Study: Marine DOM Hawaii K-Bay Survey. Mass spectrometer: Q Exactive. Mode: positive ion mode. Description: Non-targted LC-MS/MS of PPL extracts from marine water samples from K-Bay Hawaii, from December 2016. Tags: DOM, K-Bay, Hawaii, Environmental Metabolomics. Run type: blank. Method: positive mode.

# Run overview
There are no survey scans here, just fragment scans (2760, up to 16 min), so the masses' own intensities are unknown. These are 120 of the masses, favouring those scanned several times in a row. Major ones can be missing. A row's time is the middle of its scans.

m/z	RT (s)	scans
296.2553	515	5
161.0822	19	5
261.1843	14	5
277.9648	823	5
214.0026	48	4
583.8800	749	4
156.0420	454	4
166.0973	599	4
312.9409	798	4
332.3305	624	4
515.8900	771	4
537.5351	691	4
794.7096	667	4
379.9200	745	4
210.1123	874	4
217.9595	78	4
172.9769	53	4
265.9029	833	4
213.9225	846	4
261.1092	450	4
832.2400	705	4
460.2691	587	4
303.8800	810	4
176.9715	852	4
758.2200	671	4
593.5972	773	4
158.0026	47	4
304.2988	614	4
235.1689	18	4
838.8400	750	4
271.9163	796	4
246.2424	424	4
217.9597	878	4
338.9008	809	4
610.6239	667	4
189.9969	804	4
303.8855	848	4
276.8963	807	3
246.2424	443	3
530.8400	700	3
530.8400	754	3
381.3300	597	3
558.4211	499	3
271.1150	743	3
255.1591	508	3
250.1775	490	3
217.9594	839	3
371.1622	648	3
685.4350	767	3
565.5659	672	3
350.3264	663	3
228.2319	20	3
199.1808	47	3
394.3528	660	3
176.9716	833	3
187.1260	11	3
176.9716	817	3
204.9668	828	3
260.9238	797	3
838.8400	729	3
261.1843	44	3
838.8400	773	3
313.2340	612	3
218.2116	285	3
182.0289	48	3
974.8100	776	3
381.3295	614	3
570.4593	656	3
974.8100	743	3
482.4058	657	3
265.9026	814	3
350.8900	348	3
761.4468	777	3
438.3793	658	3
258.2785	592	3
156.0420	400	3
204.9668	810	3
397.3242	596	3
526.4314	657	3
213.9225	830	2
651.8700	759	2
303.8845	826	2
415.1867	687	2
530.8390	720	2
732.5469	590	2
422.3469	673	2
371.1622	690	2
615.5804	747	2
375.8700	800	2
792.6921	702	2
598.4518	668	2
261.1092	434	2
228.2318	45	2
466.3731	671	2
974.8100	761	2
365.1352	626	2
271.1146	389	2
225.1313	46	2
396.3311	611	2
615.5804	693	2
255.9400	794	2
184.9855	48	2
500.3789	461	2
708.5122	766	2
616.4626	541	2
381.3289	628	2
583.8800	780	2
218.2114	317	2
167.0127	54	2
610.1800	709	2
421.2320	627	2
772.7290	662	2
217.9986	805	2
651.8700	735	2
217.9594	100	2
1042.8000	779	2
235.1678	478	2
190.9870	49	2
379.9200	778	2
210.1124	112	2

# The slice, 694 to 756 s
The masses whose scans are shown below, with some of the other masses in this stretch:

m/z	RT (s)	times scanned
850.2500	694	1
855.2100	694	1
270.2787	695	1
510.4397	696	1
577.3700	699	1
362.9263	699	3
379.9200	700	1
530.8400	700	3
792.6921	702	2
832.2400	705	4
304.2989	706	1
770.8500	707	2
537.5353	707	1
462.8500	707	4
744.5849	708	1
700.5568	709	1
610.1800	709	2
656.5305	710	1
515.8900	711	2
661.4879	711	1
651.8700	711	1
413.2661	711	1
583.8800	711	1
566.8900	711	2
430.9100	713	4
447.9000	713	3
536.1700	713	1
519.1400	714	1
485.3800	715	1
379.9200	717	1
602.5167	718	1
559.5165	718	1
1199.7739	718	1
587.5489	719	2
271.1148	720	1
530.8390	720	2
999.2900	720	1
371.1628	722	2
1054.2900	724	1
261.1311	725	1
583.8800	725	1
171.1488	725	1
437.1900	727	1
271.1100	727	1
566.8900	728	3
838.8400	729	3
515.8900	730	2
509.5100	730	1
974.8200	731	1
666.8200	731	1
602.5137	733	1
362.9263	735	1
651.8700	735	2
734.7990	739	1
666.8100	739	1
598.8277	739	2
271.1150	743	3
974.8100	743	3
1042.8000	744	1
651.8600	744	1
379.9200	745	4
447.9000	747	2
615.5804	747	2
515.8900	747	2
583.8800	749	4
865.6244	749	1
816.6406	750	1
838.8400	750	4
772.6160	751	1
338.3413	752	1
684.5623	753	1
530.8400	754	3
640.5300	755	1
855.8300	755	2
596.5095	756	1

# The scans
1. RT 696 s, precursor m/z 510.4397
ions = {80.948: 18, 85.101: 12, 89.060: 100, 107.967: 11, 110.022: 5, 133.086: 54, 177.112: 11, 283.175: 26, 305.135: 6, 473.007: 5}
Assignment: Ion C27H60NO7+, likely [M+NH4]+ of C27H56O7; structure open. Class: Organooxygen compounds.
Peaks:
m/z 283.175 C12H27O7+
m/z 85.101 C6H13+
Possible structures for C27H56O7 [M+NH4]+ (probability):
CCCCCCCCCCCCCCCOCCOCCOCCOCCOCCOCCO (0.50)
something else (0.50)

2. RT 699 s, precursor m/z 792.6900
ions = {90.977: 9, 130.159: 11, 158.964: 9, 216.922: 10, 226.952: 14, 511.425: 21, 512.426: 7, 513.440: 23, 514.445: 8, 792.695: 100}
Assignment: No annotation.

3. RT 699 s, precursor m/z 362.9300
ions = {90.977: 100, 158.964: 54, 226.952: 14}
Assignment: Reads as salt cluster ion.

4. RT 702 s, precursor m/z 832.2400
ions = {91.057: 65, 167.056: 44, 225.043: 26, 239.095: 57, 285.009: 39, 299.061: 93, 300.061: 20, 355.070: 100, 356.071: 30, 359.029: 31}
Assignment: Reads as siloxane background ion.

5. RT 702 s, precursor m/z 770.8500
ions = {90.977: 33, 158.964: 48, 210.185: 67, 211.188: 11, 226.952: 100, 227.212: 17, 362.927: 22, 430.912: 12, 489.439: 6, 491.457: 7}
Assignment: Reads as salt cluster ion.

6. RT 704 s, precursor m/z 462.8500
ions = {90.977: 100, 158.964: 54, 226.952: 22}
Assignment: Reads as salt cluster ion (C4H8O10Cl2Na6K+).

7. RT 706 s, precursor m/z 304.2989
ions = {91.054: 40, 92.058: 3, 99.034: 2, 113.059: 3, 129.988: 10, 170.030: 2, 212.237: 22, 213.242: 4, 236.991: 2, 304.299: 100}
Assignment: Benzododecinium, CCCCCCCCCCCC[N+](C)(C)Cc1ccccc1 or a close isomer (C21H38N, [M]+). Class: Benzene and substituted derivatives. This scan alone may not settle the call.
Peaks:
m/z 304.299 C21H38N+ precursor
m/z 212.237 C14H30N+ (loss of C7H8)
m/z 91.054 C7H7+

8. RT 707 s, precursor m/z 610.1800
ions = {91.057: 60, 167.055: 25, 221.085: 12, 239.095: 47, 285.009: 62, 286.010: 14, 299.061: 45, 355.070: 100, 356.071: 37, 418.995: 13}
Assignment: Reads as siloxane background ion.

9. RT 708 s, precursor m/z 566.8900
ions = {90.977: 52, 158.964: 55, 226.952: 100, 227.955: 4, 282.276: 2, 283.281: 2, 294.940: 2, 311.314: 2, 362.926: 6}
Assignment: Reads as salt cluster ion.

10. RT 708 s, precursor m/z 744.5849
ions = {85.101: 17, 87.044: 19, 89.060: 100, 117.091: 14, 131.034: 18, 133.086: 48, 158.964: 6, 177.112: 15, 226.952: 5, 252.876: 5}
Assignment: Tentatively CCCCCCCCCCCCCCCCOCCOCCOCCOCCOCCOCCOCCOCCOCCOCCOCCO or a related isomer (C38H78O12, [M+NH4]+). Class: Organooxygen compounds.
Peaks:
m/z 177.112 C8H17O4+
m/z 133.086 C6H13O3+
m/z 131.034 C5H7O4+
m/z 117.091 C6H13O2+
m/z 89.060 C4H9O2+
m/z 87.044 C4H7O2+
m/z 85.101 C6H13+

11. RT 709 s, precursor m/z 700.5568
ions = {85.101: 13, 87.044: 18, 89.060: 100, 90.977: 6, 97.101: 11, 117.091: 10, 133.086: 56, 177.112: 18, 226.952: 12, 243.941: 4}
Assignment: Tentatively CCCCCCCCCCCCCCCCOCCOCCOCCOCCOCCOCCOCCOCCOCCOCCO or a related isomer (C36H74O11, [M+NH4]+). Class: Organooxygen compounds.
Peaks:
m/z 177.112 C8H17O4+
m/z 133.086 C6H13O3+
m/z 117.091 C6H13O2+
m/z 97.101 C7H13+
m/z 89.060 C4H9O2+
m/z 87.044 C4H7O2+
m/z 85.101 C6H13+

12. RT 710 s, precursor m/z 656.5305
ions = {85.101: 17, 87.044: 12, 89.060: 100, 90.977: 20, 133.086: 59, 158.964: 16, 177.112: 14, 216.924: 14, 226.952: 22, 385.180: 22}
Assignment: Tentatively CCCCCCCCCCCCCCCCOCCOCCOCCOCCOCCOCCOCCOCCOCCO or a related isomer (C34H70O10, [M+NH4]+). Class: Organooxygen compounds.
Peaks:
m/z 87.044 C4H7O2+
m/z 85.101 C6H13+

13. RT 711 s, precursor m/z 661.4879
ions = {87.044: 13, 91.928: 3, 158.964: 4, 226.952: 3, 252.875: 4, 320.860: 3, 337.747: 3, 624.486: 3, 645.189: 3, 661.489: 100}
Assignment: Comes out with scan 12, and the two masses fit one molecule, C34H70O10, as [M+NH4]+ there and [M+Na]+ here. That would make the ion C34H70NaO10+.

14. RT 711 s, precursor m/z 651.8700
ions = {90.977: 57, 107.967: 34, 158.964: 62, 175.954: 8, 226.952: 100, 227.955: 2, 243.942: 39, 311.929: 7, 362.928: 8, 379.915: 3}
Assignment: Reads as inorganic or metal-containing ion.

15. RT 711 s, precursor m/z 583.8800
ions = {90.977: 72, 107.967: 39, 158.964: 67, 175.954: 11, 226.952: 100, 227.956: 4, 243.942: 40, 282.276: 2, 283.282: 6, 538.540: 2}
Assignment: Reads as inorganic or metal-containing ion.

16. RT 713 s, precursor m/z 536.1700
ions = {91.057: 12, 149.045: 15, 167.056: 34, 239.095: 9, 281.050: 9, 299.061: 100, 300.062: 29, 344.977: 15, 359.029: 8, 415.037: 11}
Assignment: Reads as siloxane background ion.

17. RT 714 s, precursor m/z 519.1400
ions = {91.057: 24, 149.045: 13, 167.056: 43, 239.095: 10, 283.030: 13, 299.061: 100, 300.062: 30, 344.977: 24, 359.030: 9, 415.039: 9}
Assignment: Reads as siloxane background ion.

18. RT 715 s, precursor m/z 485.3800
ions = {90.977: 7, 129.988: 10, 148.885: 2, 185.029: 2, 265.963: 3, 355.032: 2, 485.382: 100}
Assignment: Ion formula probably C26H54NaO6+. This ion alone may not settle the call.

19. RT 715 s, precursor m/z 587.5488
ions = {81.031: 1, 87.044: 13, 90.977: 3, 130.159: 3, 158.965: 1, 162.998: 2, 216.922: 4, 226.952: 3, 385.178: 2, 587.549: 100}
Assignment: Unassigned.

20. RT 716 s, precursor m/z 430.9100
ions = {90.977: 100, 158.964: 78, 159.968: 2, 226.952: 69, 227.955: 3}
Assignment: Reads as salt cluster ion.

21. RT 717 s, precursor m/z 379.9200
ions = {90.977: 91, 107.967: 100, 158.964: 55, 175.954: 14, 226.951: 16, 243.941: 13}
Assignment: Reads as inorganic or metal-containing ion.

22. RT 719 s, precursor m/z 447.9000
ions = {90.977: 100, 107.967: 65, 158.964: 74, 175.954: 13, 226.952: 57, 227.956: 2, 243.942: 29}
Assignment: Reads as inorganic or metal-containing ion.

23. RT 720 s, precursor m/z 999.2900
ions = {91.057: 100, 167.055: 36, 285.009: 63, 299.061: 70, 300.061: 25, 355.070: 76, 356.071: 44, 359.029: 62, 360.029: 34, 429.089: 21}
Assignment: Reads as siloxane background ion.

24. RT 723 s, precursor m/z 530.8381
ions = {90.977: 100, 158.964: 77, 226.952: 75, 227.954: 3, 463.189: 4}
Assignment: Reads as salt cluster ion (C5H9O12Cl2Na7K+).

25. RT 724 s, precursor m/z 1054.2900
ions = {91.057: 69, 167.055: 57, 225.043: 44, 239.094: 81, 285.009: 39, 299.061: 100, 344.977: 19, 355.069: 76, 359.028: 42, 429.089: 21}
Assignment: Reads as siloxane background ion.

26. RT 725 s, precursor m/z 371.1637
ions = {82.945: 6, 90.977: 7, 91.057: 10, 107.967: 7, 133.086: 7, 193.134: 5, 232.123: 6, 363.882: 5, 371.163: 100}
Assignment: Reads as siloxane background ion. This scan alone may not settle the call.

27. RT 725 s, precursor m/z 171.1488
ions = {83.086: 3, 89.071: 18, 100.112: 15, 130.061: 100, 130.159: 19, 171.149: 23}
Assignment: Ion formula probably C9H19N2O+. Some main peaks are unassigned, so the spectrum may be mixed.

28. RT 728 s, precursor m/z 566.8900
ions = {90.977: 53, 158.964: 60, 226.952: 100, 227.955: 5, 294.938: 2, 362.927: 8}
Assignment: Reads as salt cluster ion.

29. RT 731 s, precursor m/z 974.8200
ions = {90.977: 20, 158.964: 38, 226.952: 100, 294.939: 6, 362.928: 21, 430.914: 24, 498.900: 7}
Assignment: Reads as salt cluster ion.

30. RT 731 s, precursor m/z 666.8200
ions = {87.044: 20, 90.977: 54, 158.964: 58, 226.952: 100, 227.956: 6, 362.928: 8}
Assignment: Reads as inorganic or metal-containing ion.

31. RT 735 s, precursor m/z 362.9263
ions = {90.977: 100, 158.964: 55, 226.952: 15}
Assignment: Reads as salt cluster ion.

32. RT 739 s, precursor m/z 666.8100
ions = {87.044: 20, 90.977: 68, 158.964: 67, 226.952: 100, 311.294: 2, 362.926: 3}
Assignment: Reads as inorganic or metal-containing ion.

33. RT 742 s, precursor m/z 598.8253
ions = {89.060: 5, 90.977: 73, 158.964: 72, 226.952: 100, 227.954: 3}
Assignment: Reads as inorganic or metal-containing ion.

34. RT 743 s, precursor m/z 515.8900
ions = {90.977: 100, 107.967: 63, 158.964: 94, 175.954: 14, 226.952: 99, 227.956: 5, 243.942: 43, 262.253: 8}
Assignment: Reads as inorganic or metal-containing ion.

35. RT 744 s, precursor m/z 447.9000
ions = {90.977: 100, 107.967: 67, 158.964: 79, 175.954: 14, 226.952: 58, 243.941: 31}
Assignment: Reads as inorganic or metal-containing ion.

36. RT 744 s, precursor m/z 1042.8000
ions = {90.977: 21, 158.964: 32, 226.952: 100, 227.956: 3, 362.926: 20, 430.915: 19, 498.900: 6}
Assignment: Reads as salt cluster ion.

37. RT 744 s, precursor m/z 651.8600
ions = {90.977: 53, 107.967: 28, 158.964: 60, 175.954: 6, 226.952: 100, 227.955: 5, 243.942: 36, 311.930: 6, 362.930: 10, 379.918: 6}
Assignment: Reads as inorganic or metal-containing ion.

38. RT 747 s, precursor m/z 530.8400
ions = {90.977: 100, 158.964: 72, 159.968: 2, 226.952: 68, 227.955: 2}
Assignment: Reads as salt cluster ion (C5H9O12Cl2Na7K+).

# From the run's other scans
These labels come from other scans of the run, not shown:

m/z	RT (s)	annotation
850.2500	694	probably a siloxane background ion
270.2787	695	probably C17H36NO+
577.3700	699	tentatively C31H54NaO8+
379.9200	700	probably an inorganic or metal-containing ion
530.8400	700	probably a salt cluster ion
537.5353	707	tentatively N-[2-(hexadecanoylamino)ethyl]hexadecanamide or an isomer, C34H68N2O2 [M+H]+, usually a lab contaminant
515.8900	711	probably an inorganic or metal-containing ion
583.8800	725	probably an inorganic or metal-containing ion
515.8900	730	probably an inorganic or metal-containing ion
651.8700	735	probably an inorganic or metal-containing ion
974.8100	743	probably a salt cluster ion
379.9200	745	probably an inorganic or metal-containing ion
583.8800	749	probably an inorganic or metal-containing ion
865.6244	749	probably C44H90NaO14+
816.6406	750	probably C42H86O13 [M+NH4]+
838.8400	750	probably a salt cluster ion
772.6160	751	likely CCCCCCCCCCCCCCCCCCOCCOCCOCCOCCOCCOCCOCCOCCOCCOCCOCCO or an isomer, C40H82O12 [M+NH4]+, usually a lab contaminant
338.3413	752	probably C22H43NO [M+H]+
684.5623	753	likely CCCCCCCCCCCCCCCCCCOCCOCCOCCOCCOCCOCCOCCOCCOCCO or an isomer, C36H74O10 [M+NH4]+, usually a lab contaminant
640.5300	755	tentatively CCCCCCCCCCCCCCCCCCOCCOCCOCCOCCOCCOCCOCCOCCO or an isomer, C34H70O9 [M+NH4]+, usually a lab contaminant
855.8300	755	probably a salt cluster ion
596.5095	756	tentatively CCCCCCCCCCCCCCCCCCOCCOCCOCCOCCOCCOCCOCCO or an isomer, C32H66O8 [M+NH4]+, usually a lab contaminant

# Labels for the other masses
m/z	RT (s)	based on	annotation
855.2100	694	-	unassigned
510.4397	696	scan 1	probably C27H56O7 [M+NH4]+
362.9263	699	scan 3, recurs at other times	probably a salt cluster ion (perhaps background, or a peak's tail)
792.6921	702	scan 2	unassigned
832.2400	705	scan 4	probably a siloxane background ion
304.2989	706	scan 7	likely Benzododecinium or an isomer, C21H38N [M]+, usually a lab contaminant
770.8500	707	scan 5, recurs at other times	probably a salt cluster ion (perhaps background, or a peak's tail)
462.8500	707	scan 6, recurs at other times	probably a salt cluster ion (perhaps background, or a peak's tail)
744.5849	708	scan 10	tentatively CCCCCCCCCCCCCCCCOCCOCCOCCOCCOCCOCCOCCOCCOCCOCCOCCO or an isomer, C38H78O12 [M+NH4]+, usually a lab contaminant
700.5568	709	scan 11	tentatively CCCCCCCCCCCCCCCCOCCOCCOCCOCCOCCOCCOCCOCCOCCOCCO or an isomer, C36H74O11 [M+NH4]+, usually a lab contaminant
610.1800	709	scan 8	probably a siloxane background ion
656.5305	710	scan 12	tentatively CCCCCCCCCCCCCCCCOCCOCCOCCOCCOCCOCCOCCOCCOCCO or an isomer, C34H70O10 [M+NH4]+, usually a lab contaminant
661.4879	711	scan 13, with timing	probably [M+Na]+ of the molecule that gives 656.5305 (tentatively CCCCCCCCCCCCCCCCOCCOCCOCCOCCOCCOCCOCCOCCOCCO or an isomer), usually a lab contaminant
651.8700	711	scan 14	probably an inorganic or metal-containing ion
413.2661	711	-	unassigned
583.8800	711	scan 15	probably an inorganic or metal-containing ion
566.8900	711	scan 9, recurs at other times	probably a salt cluster ion (perhaps background, or a peak's tail)
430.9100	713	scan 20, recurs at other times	probably a salt cluster ion (perhaps background, or a peak's tail)
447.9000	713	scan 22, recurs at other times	probably an inorganic or metal-containing ion (perhaps background, or a peak's tail)
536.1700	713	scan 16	probably a siloxane background ion
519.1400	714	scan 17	probably a siloxane background ion
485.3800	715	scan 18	tentatively C26H54NaO6+
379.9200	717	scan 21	probably an inorganic or metal-containing ion
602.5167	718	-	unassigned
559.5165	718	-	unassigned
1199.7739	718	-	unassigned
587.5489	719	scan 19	unassigned
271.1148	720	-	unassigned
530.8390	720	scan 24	probably a salt cluster ion
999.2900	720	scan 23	probably a siloxane background ion
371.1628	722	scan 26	probably a siloxane background ion
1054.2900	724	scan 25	probably a siloxane background ion
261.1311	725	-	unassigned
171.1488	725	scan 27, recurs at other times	tentatively C9H19N2O+ (the spectrum may be mixed) (perhaps background, or a peak's tail)
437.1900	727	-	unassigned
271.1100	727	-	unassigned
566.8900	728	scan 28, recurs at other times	probably a salt cluster ion (perhaps background, or a peak's tail)
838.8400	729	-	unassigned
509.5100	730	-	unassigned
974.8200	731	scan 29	probably a salt cluster ion
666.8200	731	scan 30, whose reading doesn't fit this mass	unassigned
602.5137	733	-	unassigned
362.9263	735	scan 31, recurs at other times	probably a salt cluster ion (perhaps background, or a peak's tail)
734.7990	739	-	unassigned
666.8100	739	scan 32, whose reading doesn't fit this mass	unassigned
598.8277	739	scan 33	probably an inorganic or metal-containing ion
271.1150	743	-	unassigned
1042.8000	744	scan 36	probably a salt cluster ion
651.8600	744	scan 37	probably an inorganic or metal-containing ion
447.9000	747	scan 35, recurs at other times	probably an inorganic or metal-containing ion (perhaps background, or a peak's tail)
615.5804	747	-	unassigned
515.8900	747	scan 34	probably an inorganic or metal-containing ion
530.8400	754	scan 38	probably a salt cluster ion

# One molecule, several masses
- At 710 s, 2 masses probably come from one molecule, tentatively CCCCCCCCCCCCCCCCOCCOCCOCCOCCOCCOCCOCCOCCOCCO or an isomer (C34H70O10), usually a lab contaminant: 656.5305 [M+NH4]+ and 661.4879 [M+Na]+.